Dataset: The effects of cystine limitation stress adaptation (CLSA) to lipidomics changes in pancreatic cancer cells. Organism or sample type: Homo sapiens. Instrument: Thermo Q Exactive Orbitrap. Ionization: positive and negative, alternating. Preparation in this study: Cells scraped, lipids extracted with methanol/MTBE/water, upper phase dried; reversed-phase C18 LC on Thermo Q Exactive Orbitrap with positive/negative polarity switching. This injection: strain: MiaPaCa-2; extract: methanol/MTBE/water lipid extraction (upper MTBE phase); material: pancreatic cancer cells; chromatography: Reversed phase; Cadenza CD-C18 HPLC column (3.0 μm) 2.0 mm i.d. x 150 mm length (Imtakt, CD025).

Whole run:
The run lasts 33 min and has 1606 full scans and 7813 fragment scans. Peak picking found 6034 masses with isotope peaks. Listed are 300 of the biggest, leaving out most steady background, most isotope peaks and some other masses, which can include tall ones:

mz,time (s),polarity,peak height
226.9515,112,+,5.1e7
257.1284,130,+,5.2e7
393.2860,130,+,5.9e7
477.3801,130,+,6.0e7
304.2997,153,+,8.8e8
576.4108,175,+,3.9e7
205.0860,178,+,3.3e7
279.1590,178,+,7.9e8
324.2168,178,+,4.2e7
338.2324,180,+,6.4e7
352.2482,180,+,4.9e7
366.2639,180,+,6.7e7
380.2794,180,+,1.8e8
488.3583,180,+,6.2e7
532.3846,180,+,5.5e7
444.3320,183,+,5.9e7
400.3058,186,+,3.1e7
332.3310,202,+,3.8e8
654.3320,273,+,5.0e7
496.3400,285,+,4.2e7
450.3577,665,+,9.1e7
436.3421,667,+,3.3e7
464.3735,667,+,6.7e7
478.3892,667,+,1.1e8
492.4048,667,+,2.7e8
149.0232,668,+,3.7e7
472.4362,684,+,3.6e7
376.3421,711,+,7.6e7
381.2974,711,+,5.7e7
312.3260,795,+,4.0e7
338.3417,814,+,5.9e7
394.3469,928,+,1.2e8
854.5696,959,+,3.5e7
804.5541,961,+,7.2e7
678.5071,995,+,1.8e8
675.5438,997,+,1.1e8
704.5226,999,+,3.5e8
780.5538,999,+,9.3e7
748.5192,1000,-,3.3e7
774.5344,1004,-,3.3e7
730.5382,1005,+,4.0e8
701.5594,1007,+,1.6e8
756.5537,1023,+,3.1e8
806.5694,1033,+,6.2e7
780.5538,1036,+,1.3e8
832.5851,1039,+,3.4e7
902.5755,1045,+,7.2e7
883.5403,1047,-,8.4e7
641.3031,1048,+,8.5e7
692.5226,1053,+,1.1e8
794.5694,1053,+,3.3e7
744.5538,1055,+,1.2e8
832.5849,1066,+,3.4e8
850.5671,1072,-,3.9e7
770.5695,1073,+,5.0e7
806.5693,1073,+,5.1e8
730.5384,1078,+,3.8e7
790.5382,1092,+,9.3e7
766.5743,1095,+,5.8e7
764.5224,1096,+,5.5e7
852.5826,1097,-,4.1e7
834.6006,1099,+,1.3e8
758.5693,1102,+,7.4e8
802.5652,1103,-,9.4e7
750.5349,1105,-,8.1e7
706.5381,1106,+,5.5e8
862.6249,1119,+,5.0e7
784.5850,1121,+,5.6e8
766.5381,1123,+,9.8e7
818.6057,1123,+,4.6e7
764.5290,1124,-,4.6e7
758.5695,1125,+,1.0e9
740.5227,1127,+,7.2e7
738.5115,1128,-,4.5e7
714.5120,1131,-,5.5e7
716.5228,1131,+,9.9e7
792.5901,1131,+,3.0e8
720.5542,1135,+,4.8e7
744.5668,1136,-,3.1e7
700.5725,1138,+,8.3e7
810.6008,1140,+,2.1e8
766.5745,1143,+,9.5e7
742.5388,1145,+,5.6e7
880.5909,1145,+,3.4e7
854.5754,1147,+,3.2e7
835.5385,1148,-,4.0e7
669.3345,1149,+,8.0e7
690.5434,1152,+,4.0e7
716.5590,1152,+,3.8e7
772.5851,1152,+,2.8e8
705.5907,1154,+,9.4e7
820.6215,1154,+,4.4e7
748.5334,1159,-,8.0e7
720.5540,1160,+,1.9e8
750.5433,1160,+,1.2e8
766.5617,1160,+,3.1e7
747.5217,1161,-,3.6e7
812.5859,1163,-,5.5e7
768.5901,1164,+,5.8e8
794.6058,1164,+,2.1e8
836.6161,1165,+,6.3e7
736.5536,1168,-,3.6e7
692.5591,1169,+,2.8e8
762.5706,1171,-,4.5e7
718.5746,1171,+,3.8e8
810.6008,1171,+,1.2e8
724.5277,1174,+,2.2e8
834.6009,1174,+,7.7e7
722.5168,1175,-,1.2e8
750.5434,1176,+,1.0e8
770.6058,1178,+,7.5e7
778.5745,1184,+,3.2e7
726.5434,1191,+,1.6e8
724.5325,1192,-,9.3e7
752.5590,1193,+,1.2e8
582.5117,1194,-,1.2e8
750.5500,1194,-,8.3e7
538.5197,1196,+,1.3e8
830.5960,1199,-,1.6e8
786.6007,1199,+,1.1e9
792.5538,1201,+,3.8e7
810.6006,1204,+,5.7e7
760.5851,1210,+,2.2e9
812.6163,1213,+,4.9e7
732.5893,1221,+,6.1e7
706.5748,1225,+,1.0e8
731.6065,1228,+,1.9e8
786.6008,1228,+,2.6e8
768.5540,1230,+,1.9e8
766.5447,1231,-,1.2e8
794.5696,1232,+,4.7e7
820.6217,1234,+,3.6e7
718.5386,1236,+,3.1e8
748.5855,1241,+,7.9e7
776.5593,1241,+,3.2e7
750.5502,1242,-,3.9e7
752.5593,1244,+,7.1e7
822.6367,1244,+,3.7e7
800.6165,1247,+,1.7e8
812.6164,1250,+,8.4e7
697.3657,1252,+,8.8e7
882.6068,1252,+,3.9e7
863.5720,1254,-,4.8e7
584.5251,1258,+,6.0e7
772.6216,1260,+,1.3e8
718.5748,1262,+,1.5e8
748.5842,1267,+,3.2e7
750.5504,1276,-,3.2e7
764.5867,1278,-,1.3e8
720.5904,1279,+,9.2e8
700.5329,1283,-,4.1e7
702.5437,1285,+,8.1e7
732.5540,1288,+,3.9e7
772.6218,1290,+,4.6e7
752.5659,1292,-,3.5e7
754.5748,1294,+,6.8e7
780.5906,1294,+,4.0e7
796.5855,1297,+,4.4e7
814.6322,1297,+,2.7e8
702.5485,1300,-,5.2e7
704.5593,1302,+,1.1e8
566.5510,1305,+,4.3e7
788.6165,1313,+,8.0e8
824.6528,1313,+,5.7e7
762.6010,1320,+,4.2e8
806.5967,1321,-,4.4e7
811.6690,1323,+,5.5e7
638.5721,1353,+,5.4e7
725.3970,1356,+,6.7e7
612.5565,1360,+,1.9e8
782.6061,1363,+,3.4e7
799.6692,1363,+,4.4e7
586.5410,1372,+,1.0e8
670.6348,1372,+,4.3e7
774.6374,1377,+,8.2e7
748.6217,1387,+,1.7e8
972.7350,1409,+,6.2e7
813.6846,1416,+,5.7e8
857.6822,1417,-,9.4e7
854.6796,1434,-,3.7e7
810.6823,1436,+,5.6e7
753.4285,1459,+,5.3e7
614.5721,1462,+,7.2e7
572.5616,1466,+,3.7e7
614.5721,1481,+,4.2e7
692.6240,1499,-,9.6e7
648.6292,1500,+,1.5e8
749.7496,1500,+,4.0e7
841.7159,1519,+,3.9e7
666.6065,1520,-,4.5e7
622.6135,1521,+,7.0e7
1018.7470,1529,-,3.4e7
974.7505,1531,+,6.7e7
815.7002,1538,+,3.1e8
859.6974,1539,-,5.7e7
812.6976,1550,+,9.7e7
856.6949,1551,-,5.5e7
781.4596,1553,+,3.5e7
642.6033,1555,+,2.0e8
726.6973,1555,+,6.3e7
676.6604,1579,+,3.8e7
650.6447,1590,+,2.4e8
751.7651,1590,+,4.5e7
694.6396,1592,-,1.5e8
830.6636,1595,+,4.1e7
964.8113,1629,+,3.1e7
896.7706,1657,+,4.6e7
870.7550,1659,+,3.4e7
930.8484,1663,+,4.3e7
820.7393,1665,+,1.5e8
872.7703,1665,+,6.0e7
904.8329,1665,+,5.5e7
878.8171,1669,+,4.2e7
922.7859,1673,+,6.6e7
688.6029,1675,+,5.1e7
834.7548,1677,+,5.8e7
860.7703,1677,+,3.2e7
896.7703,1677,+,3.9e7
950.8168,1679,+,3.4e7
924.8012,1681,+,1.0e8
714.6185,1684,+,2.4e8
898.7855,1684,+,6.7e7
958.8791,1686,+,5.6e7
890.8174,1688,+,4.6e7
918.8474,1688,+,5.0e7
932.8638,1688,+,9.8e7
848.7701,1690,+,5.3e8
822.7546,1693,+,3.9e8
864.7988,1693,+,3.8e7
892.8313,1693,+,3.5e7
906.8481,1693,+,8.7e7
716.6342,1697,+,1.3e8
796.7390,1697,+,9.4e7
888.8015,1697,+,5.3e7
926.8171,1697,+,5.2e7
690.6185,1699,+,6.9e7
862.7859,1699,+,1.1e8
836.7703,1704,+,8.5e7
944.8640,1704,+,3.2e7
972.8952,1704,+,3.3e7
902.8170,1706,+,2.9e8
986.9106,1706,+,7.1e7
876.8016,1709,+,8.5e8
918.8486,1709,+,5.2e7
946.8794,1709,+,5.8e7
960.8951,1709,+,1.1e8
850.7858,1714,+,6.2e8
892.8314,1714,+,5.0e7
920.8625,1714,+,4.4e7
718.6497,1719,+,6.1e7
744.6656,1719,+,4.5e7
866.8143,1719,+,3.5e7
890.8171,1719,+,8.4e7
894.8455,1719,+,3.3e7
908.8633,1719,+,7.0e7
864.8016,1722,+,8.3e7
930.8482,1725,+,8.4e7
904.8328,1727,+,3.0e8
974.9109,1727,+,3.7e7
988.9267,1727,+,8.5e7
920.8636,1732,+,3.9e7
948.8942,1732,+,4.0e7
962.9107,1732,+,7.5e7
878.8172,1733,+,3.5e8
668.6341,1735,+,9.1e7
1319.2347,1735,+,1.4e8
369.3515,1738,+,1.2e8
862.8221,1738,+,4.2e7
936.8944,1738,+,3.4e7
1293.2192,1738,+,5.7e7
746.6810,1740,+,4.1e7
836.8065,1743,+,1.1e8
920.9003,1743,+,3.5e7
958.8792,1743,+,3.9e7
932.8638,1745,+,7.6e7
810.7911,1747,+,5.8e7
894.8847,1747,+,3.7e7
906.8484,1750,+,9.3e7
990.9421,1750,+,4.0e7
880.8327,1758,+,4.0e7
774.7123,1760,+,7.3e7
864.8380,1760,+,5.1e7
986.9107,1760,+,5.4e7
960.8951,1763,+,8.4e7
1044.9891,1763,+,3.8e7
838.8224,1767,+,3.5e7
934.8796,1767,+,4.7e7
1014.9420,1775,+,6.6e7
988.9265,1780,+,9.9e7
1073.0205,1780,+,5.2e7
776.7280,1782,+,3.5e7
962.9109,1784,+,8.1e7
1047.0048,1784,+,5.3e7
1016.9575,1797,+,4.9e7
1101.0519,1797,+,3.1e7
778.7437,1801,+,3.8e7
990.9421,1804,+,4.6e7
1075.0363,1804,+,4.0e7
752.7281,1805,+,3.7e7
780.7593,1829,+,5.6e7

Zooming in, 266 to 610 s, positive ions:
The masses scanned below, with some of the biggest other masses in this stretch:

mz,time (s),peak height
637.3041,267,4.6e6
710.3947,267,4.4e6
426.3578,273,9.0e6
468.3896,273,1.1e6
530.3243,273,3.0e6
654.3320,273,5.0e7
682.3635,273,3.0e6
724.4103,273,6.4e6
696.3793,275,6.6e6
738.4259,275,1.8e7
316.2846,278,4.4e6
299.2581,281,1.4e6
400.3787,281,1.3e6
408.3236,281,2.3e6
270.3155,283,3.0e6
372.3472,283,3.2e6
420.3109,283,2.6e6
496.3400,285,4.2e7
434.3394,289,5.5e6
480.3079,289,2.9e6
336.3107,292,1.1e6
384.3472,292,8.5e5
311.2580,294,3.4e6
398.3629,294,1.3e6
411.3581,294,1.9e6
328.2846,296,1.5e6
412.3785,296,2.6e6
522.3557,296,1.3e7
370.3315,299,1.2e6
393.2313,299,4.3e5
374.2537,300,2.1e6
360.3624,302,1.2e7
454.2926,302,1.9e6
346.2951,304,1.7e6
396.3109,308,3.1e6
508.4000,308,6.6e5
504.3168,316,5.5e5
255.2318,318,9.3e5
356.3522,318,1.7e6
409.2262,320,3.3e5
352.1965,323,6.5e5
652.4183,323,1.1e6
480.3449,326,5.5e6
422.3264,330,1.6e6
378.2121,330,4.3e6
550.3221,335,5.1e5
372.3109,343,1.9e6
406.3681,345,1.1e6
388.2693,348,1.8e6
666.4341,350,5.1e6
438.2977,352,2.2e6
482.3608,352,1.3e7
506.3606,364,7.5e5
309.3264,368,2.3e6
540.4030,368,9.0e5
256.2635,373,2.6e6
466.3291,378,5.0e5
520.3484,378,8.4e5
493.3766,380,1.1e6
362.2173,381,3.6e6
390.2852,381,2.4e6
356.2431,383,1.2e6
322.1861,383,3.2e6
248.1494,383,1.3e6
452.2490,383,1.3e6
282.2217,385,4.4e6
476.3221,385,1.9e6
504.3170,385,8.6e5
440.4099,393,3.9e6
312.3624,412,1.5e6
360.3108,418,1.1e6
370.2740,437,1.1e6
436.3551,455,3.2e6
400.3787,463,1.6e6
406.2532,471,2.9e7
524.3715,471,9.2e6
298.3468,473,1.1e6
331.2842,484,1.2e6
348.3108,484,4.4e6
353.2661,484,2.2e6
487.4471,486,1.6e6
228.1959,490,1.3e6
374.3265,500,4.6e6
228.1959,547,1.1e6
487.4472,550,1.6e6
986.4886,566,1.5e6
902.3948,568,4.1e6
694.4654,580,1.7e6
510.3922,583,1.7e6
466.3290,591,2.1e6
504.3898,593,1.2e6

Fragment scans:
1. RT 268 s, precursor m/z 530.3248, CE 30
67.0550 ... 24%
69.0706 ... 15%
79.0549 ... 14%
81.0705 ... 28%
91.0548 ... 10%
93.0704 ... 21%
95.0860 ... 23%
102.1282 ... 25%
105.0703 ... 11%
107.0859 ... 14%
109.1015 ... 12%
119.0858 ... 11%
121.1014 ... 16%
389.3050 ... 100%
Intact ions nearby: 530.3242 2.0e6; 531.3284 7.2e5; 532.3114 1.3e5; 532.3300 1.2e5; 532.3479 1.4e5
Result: [M+H]+ of LPE 22:4, C27H48NO7P (rule-based lipid annotation).
Assigned peaks: 389.3050 C25H41O3+; 121.1014 C9H13+; 119.0858 C9H11+; 109.1015 C8H13+; 107.0859 C8H11+; 105.0703 C8H9+; 102.1282 C6H16N+; 95.0860 C7H11+; 93.0704 C7H9+; 91.0548 C7H7+; 81.0705 C6H9+; 79.0549 C6H7+; 69.0706 C5H9+; 67.0550 C5H7+

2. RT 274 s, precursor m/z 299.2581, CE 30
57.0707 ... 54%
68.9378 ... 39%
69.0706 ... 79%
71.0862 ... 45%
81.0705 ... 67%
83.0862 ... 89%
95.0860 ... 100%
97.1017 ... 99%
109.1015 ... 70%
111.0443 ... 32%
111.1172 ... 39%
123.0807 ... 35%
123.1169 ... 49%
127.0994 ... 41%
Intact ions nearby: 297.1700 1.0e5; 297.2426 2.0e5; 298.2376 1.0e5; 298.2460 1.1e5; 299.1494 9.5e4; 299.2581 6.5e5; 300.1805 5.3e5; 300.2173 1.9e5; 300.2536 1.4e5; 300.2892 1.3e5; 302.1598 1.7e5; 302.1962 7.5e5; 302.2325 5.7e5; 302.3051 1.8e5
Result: Ion formula C18H35O3+; adduct and structure open.
Assigned peaks: 123.1169 C9H15+; 123.0807 C8H11O+; 111.1172 C8H15+; 111.0443 C6H7O2+; 109.1015 C8H13+; 97.1017 C7H13+; 95.0860 C7H11+; 83.0862 C6H11+; 81.0705 C6H9+; 71.0862 C5H11+; 69.0706 C5H9+; 57.0707 C4H9+

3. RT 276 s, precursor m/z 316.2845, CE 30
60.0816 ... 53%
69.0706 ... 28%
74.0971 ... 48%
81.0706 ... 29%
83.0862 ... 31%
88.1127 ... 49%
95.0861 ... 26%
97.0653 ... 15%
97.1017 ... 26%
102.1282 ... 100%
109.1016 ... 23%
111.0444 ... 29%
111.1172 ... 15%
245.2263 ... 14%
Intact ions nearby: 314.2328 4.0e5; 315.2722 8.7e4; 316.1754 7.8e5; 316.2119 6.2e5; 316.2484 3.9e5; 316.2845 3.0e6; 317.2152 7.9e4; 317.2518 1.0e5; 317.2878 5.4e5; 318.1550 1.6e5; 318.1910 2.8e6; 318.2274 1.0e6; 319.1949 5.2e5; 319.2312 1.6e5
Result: Ion formula C18H38NO3+; adduct and structure open.
Assigned peaks: 245.2263 C18H29+; 111.1172 C8H15+; 111.0444 C6H7O2+; 109.1016 C8H13+; 97.1017 C7H13+; 97.0653 C6H9O+; 95.0861 C7H11+; 83.0862 C6H11+; 81.0706 C6H9+; 69.0706 C5H9+

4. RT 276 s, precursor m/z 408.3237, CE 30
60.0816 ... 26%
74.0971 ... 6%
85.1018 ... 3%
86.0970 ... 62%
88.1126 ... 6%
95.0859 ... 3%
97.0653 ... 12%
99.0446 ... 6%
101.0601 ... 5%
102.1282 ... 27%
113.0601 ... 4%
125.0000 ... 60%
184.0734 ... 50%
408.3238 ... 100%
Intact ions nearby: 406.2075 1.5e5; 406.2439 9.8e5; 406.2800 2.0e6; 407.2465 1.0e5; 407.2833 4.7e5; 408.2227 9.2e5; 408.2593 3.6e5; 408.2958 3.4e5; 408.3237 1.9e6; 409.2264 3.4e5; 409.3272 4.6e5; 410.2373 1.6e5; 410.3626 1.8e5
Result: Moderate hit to Miltefosine, CCCCCCCCCCCCCCCCOP(=O)(O)OCC[N+](C)(C)C; C21H47NO4P as [M]+. The formula is firmer than the structure. Chain, branch and double-bond positions are not determined. (Organic nitrogen compounds > Organonitrogen compounds).
Assigned peaks: 408.3238 precursor; 184.0734 C5H15NO4P+; 125.0000 C2H6O4P+; 86.0970 C5H12N+; 60.0816 C3H10N+

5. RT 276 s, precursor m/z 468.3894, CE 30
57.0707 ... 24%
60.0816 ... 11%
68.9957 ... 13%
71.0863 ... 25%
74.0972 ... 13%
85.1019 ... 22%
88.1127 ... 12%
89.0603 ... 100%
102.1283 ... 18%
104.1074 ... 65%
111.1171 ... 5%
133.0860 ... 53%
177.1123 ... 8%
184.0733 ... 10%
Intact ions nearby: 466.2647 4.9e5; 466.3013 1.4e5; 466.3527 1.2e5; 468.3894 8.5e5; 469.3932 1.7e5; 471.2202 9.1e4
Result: Ion formula probably C24H54NO7+. Class: Organooxygen compounds.
Assigned peaks: 111.1171 C8H15+; 85.1019 C6H13+; 71.0863 C5H11+; 57.0707 C4H9+

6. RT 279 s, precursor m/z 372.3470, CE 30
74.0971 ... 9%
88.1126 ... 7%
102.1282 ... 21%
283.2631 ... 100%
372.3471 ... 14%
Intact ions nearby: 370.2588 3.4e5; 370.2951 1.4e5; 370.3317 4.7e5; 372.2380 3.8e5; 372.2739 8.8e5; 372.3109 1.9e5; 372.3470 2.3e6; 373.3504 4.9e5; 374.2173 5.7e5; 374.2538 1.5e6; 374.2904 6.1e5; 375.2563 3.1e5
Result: Ion formula C22H46NO3+; adduct and structure open.
Assigned peaks: 372.3471 precursor; 283.2631 C18H35O2+ (loss of C4H11NO); 102.1282 C6H16N+; 88.1126 C5H14N+; 74.0971 C4H12N+

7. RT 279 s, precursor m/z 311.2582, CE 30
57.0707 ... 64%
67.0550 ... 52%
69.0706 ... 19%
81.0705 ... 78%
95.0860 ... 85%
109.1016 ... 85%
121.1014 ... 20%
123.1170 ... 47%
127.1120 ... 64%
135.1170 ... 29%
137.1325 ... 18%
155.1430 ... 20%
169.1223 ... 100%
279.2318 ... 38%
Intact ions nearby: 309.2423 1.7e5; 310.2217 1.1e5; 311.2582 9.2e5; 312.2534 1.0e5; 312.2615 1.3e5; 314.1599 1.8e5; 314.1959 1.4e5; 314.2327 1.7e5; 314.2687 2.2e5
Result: Ion formula C19H35O3+; adduct and structure open. Class: Fatty Acyls.
Assigned peaks: 279.2318 C18H31O2+ (loss of CH4O); 169.1223 C10H17O2+; 155.1430 C10H19O+; 137.1325 C10H17+; 135.1170 C10H15+; 127.1120 C8H15O+; 123.1170 C9H15+; 121.1014 C9H13+; 109.1016 C8H13+; 95.0860 C7H11+; 81.0705 C6H9+; 69.0706 C5H9+; 67.0550 C5H7+; 57.0707 C4H9+

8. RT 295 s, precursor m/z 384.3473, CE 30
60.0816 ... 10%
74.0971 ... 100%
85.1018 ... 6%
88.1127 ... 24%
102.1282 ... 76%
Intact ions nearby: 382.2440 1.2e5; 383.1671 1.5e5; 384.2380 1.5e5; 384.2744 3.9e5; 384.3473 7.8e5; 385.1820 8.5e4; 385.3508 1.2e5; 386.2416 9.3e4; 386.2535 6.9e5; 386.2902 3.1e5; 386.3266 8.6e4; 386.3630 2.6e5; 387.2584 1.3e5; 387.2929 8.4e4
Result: Ion formula probably C23H46NO3+.
Assigned peaks: 102.1282 C6H16N+; 88.1127 C5H14N+; 85.1018 C6H13+; 74.0971 C4H12N+; 60.0816 C3H10N+

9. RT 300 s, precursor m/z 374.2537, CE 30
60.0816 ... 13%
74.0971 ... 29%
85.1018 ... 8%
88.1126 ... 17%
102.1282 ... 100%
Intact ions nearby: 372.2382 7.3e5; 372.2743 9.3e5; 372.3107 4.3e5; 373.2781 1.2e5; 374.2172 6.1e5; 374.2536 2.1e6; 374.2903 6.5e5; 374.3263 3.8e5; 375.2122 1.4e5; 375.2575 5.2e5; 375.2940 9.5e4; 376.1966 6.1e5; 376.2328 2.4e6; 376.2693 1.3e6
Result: Ion formula probably C19H36NO6+.
Assigned peaks: 102.1282 C6H16N+; 88.1126 C5H14N+; 85.1018 C6H13+; 74.0971 C4H12N+; 60.0816 C3H10N+

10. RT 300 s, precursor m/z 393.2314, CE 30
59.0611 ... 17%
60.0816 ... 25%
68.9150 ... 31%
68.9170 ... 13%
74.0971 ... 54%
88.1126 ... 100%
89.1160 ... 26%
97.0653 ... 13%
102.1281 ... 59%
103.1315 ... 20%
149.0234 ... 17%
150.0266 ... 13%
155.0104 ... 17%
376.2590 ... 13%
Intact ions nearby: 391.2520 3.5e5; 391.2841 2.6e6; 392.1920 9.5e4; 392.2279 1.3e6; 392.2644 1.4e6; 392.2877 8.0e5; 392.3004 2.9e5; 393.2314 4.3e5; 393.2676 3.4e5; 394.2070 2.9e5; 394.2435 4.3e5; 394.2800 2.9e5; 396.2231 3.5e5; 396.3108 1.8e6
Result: Fragments with one fitting formula: 102.1281 C6H16N+, 97.0653 C6H9O+, 88.1126 C5H14N+, 74.0971 C4H12N+.

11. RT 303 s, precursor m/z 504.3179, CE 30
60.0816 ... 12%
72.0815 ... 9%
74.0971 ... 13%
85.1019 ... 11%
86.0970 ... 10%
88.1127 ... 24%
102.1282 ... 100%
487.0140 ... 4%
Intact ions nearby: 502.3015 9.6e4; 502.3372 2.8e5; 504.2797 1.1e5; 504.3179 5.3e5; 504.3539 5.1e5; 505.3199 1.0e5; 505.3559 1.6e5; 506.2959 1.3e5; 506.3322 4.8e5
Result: Formula candidates: C25H46NO9+, score 0.53. Fragments with one fitting formula: 102.1282 C6H16N+, 88.1127 C5H14N+, 86.0970 C5H12N+, 85.1019 C6H13+, 74.0971 C4H12N+, 72.0815 C4H10N+. The spectrum may be mixed.

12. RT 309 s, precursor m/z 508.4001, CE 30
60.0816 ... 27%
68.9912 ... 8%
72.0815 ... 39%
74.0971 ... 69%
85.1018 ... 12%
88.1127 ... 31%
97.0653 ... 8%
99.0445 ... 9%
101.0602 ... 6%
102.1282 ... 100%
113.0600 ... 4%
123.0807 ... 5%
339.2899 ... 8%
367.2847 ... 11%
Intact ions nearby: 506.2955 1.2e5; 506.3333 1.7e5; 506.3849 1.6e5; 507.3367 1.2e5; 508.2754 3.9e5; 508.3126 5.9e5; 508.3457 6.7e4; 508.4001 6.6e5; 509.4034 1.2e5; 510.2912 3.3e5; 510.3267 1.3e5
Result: Formula candidates: C30H54NO5+, score 0.87. Assuming C30H54NO5+: assigned ions: 367.2847 C22H39O4+, 339.2899 C21H39O3+, 123.0807 C8H11O+, 113.0600 C6H9O2+, 102.1282 C6H16N+, 101.0602 C5H9O2+, 99.0445 C5H7O2+, 97.0653 C6H9O+, 88.1127 C5H14N+, 85.1018 C6H13+, 74.0971 C4H12N+, 72.0815 C4H10N+, 60.0816 C3H10N+. The spectrum may be mixed.

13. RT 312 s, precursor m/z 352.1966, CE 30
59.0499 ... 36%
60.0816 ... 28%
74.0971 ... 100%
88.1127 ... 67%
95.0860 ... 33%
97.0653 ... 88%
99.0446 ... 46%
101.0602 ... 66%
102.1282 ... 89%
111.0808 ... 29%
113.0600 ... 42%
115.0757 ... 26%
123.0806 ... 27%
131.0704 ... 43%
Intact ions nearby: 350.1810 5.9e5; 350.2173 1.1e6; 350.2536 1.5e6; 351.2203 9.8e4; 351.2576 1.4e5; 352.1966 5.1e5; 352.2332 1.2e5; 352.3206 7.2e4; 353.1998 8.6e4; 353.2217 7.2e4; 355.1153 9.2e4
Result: Ion formula probably C15H30NO8+.
Assigned peaks: 131.0704 C6H11O3+; 123.0806 C8H11O+; 115.0757 C6H11O2+; 113.0600 C6H9O2+; 111.0808 C7H11O+; 101.0602 C5H9O2+; 99.0446 C5H7O2+; 97.0653 C6H9O+; 95.0860 C7H11+; 59.0499 C3H7O+

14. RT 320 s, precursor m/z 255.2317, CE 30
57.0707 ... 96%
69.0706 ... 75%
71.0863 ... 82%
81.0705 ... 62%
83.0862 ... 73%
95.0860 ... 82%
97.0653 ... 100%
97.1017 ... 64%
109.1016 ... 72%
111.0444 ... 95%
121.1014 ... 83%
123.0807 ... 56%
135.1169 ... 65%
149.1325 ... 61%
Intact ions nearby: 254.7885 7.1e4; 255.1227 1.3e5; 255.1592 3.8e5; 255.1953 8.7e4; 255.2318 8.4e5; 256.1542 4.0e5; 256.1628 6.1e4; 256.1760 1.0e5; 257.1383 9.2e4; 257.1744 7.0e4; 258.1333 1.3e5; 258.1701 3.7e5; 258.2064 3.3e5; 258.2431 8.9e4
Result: Ion formula C16H31O2+; adduct and structure open.
Assigned peaks: 135.1169 C10H15+; 123.0807 C8H11O+; 121.1014 C9H13+; 109.1016 C8H13+; 97.1017 C7H13+; 97.0653 C6H9O+; 95.0860 C7H11+; 83.0862 C6H11+; 81.0705 C6H9+; 71.0863 C5H11+; 69.0706 C5H9+; 57.0707 C4H9+

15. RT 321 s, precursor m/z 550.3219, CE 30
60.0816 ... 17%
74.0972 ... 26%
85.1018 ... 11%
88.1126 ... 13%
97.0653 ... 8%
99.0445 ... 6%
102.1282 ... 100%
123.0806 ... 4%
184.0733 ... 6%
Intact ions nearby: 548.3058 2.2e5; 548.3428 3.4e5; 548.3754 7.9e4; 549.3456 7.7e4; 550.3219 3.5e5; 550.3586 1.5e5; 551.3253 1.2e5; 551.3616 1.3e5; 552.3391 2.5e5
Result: Formula candidates: C26H48NO11+, score 0.70. Assuming C26H48NO11+: assigned product ions: 123.0806 C8H11O+, 99.0445 C5H7O2+, 97.0653 C6H9O+, 85.1018 C6H13+.

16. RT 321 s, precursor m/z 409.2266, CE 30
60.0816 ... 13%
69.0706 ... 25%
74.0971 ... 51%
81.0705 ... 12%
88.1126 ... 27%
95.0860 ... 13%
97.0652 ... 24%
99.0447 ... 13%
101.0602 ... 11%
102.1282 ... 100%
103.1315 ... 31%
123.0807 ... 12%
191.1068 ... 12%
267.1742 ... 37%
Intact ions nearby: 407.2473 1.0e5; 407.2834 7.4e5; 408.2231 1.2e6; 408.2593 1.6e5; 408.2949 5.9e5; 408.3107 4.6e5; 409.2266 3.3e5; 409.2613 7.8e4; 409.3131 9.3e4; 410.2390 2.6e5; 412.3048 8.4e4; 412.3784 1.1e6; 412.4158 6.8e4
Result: Ion formula probably C18H34NO9+. What was isolated is the M+1 isotope of that ion.

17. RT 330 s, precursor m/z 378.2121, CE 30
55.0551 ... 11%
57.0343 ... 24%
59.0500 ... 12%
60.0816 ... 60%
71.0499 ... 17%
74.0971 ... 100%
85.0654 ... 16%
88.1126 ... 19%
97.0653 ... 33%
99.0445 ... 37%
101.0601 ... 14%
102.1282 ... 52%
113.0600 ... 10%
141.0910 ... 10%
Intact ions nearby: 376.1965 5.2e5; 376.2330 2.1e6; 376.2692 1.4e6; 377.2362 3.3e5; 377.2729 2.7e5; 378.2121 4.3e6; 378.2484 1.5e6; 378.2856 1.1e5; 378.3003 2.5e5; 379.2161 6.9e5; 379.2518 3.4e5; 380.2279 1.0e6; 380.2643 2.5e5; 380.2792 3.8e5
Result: Fragments with one fitting formula: 141.0910 C8H13O2+, 113.0600 C6H9O2+, 102.1282 C6H16N+, 101.0601 C5H9O2+, 99.0445 C5H7O2+, 97.0653 C6H9O+, 88.1126 C5H14N+, 85.0654 C5H9O+, 74.0971 C4H12N+, 71.0499 C4H7O+.

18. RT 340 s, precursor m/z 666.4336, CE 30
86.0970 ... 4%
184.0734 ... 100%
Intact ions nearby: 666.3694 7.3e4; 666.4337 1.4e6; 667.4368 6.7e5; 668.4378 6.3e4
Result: Likely the lipid PC 25:1;O2 (C33H64NO10P, [M+H]+).
Assigned peaks: 184.0734 C5H15NO4P+; 86.0970 C5H12N+

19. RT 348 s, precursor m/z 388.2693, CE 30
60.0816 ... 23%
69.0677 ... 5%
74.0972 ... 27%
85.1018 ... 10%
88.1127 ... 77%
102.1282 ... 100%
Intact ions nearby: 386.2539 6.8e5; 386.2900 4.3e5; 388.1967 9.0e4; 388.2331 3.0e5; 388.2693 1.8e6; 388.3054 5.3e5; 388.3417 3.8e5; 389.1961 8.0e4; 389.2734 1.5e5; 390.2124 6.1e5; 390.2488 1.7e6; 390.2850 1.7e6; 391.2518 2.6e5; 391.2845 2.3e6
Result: Ion formula probably C20H38NO6+.
Assigned peaks: 85.1018 C6H13+

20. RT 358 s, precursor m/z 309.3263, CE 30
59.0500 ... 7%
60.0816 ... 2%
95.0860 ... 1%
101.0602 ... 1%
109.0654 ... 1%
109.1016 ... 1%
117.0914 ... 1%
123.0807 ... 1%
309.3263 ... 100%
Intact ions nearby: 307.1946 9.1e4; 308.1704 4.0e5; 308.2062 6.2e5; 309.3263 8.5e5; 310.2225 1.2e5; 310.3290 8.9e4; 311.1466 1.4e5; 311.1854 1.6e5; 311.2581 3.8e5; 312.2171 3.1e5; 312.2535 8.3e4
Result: Fragments with one fitting formula: 109.1016 C8H13+, 109.0654 C7H9O+, 101.0602 C5H9O2+, 95.0860 C7H11+.

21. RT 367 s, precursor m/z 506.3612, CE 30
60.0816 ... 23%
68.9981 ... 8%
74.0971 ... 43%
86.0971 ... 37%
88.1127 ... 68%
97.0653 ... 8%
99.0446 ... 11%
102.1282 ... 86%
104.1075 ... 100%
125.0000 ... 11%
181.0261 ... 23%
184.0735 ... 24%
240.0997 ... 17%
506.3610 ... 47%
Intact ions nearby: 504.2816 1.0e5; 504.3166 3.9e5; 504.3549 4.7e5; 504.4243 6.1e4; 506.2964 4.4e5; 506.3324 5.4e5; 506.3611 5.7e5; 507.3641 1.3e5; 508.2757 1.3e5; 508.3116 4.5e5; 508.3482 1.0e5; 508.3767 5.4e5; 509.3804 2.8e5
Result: C26H53NO6P+; most likely C26H52NO6P as [M+H]+. No structure assigned. Class: Glycerophospholipids. The spectrum may be mixed.
Assigned peaks: 506.3610 precursor; 240.0997 C8H19NO5P+; 184.0735 C5H15NO4P+; 181.0261 C5H10O5P+; 125.0000 C2H6O4P+; 104.1075 C5H14NO+; 102.1282 C6H16N+; 99.0446 C5H7O2+; 97.0653 C6H9O+; 88.1127 C5H14N+; 86.0971 C5H12N+; 74.0971 C4H12N+; 68.9981 C3HO2+; 60.0816 C3H10N+

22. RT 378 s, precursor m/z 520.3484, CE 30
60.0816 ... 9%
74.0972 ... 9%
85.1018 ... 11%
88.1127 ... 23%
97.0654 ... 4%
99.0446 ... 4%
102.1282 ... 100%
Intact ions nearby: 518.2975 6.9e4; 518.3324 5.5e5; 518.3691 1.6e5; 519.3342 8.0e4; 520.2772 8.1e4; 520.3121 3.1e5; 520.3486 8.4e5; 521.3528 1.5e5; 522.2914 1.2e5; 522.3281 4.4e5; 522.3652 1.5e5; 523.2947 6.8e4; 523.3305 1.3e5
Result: Formula candidates: C26H50NO9+, score 0.85. Assuming C26H50NO9+: assigned ions: 99.0446 C5H7O2+, 97.0654 C6H9O+, 85.1018 C6H13+.

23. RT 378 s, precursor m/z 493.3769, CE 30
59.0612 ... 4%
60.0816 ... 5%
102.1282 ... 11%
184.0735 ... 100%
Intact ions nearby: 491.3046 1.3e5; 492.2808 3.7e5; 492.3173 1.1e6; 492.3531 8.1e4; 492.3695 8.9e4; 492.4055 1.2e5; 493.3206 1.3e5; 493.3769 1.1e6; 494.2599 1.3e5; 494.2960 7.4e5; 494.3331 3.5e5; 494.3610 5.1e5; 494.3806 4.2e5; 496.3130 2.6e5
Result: Ion formula probably C25H54N2O5P+.
Assigned peaks: 184.0735 C5H15NO4P+; 102.1282 C6H16N+; 60.0816 C3H10N+; 59.0612 C2H7N2+
Structure candidates for C25H53N2O5P [M+H]+, most likely first: CCCCCCCCCCCCCCCCCC(=O)NCCOP(=O)([O-])OCC[N+](C)(C)C 0.26; CCCCCCCCCCCCCC(=O)NC(CCCC)COP(=O)([O-])OCC[N+](C)(C)C 0.10; not listed 0.64

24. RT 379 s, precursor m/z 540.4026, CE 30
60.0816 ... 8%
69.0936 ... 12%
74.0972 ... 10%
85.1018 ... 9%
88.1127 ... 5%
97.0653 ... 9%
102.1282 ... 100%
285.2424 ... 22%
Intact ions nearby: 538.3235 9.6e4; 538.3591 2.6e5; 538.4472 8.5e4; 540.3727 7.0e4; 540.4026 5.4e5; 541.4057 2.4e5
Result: Formula candidates: C27H59NO7P+, score 0.51. If right, neutral C27H58NO7P, [M+H]+. Assuming C27H59NO7P+: assigned ions: 285.2424 C17H33O3+, 102.1282 C6H16N+, 97.0653 C6H9O+, 88.1127 C5H14N+, 85.1018 C6H13+, 74.0972 C4H12N+, 60.0816 C3H10N+.

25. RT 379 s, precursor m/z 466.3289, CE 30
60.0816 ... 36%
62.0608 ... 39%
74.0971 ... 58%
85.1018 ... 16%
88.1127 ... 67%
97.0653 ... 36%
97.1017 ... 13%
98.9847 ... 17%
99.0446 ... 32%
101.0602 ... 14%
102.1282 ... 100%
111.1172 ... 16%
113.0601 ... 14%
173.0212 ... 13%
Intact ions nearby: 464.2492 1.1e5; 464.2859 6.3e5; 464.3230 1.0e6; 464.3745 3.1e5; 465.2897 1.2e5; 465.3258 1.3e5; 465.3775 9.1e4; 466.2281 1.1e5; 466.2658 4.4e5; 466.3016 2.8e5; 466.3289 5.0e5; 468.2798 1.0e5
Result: A weak lead: LPE O-18:1, C23H48NO6P, [M+H]+. The call may need more than this one scan. The spectrum may be mixed.
Assigned peaks: 173.0212 C3H10O6P+; 113.0601 C6H9O2+; 111.1172 C8H15+; 102.1282 C6H16N+; 101.0602 C5H9O2+; 99.0446 C5H7O2+; 98.9847 H4O4P+; 97.1017 C7H13+; 97.0653 C6H9O+; 88.1127 C5H14N+; 85.1018 C6H13+; 74.0971 C4H12N+; 62.0608 C2H8NO+; 60.0816 C3H10N+

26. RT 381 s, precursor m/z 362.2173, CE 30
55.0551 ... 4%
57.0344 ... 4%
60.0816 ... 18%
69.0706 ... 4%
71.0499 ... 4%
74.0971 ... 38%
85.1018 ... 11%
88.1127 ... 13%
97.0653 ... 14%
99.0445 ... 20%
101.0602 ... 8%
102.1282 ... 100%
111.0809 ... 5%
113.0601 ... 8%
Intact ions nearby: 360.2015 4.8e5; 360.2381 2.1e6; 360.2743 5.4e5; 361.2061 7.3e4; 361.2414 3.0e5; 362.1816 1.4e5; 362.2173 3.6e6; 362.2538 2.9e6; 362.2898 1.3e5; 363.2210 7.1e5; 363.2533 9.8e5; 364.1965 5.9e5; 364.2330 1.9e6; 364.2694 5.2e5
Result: Ion formula probably C17H32NO7+.
Assigned peaks: 113.0601 C6H9O2+; 111.0809 C7H11O+; 101.0602 C5H9O2+; 99.0445 C5H7O2+; 97.0653 C6H9O+; 85.1018 C6H13+; 71.0499 C4H7O+; 69.0706 C5H9+; 57.0344 C3H5O+; 55.0551 C4H7+

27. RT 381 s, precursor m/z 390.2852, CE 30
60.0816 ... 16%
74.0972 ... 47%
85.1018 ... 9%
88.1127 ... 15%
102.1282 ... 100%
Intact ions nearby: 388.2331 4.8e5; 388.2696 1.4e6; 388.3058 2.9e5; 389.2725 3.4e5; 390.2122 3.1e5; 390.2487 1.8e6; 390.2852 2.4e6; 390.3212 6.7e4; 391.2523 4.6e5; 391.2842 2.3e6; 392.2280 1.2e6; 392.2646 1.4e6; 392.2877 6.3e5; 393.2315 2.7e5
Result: Formula candidates: C20H40NO6+, score 0.84. Fragments with one fitting formula: 102.1282 C6H16N+, 88.1127 C5H14N+, 85.1018 C6H13+, 74.0972 C4H12N+.

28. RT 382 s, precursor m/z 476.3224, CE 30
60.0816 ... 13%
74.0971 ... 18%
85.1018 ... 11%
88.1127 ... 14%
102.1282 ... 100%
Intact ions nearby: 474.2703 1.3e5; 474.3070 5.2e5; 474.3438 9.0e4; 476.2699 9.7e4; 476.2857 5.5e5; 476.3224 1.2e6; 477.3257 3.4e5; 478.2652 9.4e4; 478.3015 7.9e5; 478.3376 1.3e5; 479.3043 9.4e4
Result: Formula candidates: C24H46NO8+, score 0.82. Fragments with one fitting formula: 102.1282 C6H16N+, 88.1127 C5H14N+, 85.1018 C6H13+, 74.0971 C4H12N+.

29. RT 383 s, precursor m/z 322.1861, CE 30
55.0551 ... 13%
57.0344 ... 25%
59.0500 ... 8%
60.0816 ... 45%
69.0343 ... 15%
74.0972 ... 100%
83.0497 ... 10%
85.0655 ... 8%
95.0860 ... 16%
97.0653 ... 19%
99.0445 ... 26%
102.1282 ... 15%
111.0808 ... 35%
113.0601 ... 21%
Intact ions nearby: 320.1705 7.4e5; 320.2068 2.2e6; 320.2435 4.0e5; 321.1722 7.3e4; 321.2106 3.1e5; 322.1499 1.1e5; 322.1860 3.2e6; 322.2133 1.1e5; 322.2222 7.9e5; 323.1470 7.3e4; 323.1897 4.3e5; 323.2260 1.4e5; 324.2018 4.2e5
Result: Ion formula probably C14H28NO7+.
Assigned peaks: 113.0601 C6H9O2+; 111.0808 C7H11O+; 99.0445 C5H7O2+; 97.0653 C6H9O+; 95.0860 C7H11+; 85.0655 C5H9O+; 83.0497 C5H7O+; 69.0343 C4H5O+; 59.0500 C3H7O+; 57.0344 C3H5O+; 55.0551 C4H7+

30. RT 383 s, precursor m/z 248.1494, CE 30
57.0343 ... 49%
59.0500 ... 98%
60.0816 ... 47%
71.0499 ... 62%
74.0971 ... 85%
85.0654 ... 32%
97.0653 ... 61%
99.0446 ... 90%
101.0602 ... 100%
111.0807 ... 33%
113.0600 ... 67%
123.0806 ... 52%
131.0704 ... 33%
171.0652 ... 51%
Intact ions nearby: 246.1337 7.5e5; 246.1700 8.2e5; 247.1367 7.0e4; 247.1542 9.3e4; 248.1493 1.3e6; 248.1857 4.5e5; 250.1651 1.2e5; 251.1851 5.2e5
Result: Ion formula probably C11H22NO5+.
Assigned peaks: 171.0652 C8H11O4+; 131.0704 C6H11O3+; 123.0806 C8H11O+; 113.0600 C6H9O2+; 111.0807 C7H11O+; 101.0602 C5H9O2+; 99.0446 C5H7O2+; 97.0653 C6H9O+; 85.0654 C5H9O+; 71.0499 C4H7O+; 59.0500 C3H7O+; 57.0343 C3H5O+

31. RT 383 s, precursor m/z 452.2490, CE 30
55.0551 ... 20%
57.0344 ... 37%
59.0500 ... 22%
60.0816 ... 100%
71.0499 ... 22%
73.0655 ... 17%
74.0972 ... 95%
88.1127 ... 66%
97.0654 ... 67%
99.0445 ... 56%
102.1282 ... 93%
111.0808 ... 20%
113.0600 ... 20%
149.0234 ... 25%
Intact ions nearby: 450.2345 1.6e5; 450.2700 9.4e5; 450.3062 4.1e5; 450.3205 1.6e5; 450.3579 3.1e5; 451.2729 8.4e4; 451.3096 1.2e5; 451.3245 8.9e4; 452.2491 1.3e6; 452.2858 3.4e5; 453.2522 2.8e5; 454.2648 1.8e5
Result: Fragments with one fitting formula: 113.0600 C6H9O2+, 111.0808 C7H11O+, 102.1282 C6H16N+, 99.0445 C5H7O2+, 97.0654 C6H9O+, 88.1127 C5H14N+, 74.0972 C4H12N+, 73.0655 C4H9O+.

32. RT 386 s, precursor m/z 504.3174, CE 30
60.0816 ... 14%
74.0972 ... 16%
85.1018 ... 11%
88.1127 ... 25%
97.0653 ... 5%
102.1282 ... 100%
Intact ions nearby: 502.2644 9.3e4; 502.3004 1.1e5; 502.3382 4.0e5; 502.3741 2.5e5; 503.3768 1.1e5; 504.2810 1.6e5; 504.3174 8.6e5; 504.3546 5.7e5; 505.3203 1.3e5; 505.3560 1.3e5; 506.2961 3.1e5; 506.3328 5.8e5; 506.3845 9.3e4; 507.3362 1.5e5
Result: Formula candidates: C25H46NO9+, score 0.80. Assuming C25H46NO9+: assigned ions: 97.0653 C6H9O+, 85.1018 C6H13+.

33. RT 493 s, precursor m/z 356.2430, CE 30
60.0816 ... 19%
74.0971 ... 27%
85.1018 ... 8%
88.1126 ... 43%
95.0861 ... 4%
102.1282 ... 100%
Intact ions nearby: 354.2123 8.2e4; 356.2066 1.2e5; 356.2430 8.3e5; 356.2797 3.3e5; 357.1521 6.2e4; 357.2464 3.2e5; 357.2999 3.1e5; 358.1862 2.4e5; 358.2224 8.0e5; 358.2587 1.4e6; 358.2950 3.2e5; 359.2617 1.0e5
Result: Ion formula probably C19H34NO5+.
Assigned peaks: 102.1282 C6H16N+; 95.0861 C7H11+; 88.1126 C5H14N+; 85.1018 C6H13+; 74.0971 C4H12N+; 60.0816 C3H10N+
Structure candidates for C19H30O5 [M+NH4]+, most likely first: Dodecyl gallate, CCCCCCCCCCCCOC(=O)c1cc(O)c(O)c(O)c1 0.18; not listed 0.82

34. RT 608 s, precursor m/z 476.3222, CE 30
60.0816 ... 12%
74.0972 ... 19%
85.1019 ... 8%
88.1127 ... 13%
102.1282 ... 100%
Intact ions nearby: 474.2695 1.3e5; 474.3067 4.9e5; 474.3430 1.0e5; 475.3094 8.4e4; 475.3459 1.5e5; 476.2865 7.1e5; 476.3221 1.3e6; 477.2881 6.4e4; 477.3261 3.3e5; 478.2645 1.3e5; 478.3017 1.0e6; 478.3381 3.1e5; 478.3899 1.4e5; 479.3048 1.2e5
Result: Formula candidates: C24H46NO8+, score 0.89. Fragments with one fitting formula: 102.1282 C6H16N+, 88.1127 C5H14N+, 85.1019 C6H13+, 74.0972 C4H12N+.

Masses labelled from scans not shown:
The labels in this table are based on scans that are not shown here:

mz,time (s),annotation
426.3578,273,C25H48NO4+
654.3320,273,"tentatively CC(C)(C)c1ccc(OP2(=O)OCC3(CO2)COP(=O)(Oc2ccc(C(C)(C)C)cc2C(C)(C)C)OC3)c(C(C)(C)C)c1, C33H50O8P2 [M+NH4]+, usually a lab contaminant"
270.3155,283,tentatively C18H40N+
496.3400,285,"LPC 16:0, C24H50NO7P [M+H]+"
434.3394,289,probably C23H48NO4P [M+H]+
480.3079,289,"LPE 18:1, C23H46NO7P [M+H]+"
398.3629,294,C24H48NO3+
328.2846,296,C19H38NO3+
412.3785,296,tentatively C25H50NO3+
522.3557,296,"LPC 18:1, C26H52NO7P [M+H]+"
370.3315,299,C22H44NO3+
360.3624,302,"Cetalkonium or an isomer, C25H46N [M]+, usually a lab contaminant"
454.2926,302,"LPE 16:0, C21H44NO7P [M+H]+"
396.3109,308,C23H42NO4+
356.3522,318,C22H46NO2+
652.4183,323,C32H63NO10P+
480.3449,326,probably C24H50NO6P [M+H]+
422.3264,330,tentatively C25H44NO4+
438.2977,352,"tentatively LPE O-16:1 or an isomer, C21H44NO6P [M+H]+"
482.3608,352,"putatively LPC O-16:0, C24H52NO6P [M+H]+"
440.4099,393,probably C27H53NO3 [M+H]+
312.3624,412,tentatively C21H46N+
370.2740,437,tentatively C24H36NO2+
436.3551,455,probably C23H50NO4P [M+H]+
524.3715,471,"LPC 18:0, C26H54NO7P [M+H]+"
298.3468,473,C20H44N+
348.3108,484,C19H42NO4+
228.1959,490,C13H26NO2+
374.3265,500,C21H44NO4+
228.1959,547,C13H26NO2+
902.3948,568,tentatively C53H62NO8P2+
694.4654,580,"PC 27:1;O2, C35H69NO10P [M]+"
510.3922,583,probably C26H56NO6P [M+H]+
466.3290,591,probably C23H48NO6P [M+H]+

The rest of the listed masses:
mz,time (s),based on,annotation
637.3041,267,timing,"probably [M+H]+ of the molecule that gives 654.3320 (C33H50O8P2), usually a lab contaminant"
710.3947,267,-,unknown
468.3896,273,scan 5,tentatively C24H54NO7+
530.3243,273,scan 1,"LPE 22:4, C27H48NO7P [M+H]+"
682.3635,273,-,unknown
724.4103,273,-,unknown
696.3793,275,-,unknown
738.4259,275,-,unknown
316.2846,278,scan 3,C18H38NO3+
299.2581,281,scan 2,C18H35O3+
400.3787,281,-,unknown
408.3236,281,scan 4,"tentatively Miltefosine or an isomer, C21H47NO4P [M]+"
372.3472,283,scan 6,C22H46NO3+
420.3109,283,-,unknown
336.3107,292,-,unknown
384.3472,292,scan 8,tentatively C23H46NO3+
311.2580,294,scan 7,C19H35O3+
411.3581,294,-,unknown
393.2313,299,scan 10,unknown
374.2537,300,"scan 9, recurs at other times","tentatively C19H36NO6+ (perhaps background, or a peak's tail)"
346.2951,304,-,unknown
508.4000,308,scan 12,unknown
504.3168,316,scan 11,unknown
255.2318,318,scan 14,C16H31O2+
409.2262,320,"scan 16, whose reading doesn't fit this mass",unknown
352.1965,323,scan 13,tentatively C15H30NO8+
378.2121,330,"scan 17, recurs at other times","unknown (perhaps background, or a peak's tail)"
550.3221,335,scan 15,unknown
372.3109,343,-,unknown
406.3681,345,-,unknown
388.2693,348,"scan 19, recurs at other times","tentatively C20H38NO6+ (perhaps background, or a peak's tail)"
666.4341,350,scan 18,"likely PC 25:1;O2, C33H64NO10P [M+H]+"
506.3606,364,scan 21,probably C26H52NO6P [M+H]+ (the spectrum may be mixed)
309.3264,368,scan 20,unknown
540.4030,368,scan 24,unknown
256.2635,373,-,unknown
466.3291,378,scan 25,"tentatively LPE O-18:1, C23H48NO6P [M+H]+ (the spectrum may be mixed)"
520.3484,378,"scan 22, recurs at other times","unknown (perhaps background, or a peak's tail)"
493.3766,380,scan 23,tentatively C25H54N2O5P+
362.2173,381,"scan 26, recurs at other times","tentatively C17H32NO7+ (perhaps background, or a peak's tail)"
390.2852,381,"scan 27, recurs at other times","unknown (perhaps background, or a peak's tail)"
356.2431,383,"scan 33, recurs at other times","tentatively C19H34NO5+ (perhaps background, or a peak's tail)"
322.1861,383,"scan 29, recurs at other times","tentatively C14H28NO7+ (perhaps background, or a peak's tail)"
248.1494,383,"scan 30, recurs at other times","tentatively C11H22NO5+ (perhaps background, or a peak's tail)"
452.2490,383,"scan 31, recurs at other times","unknown (perhaps background, or a peak's tail)"
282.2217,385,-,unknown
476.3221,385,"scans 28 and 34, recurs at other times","unknown (perhaps background, or a peak's tail)"
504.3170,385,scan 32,unknown
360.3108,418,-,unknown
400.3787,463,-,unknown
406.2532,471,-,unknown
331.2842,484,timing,probably [M+H]+ of the molecule that gives 348.3108 (C19H38O4)
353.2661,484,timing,probably [M+Na]+ of the molecule that gives 348.3108 (C19H38O4)
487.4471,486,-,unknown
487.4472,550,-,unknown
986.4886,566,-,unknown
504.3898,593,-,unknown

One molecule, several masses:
- At 273 s, 2 masses probably come from one molecule, tentatively CC(C)(C)c1ccc(OP2(=O)OCC3(CO2)COP(=O)(Oc2ccc(C(C)(C)C)cc2C(C)(C)C)OC3)c(C(C)(C)C)c1 (C33H50O8P2), usually a lab contaminant: 654.3320 [M+NH4]+ and 637.3041 [M+H]+.
- At 484 s, 3 masses probably come from one molecule, C19H38O4: 348.3108 [M+NH4]+, 331.2842 [M+H]+ and 353.2661 [M+Na]+.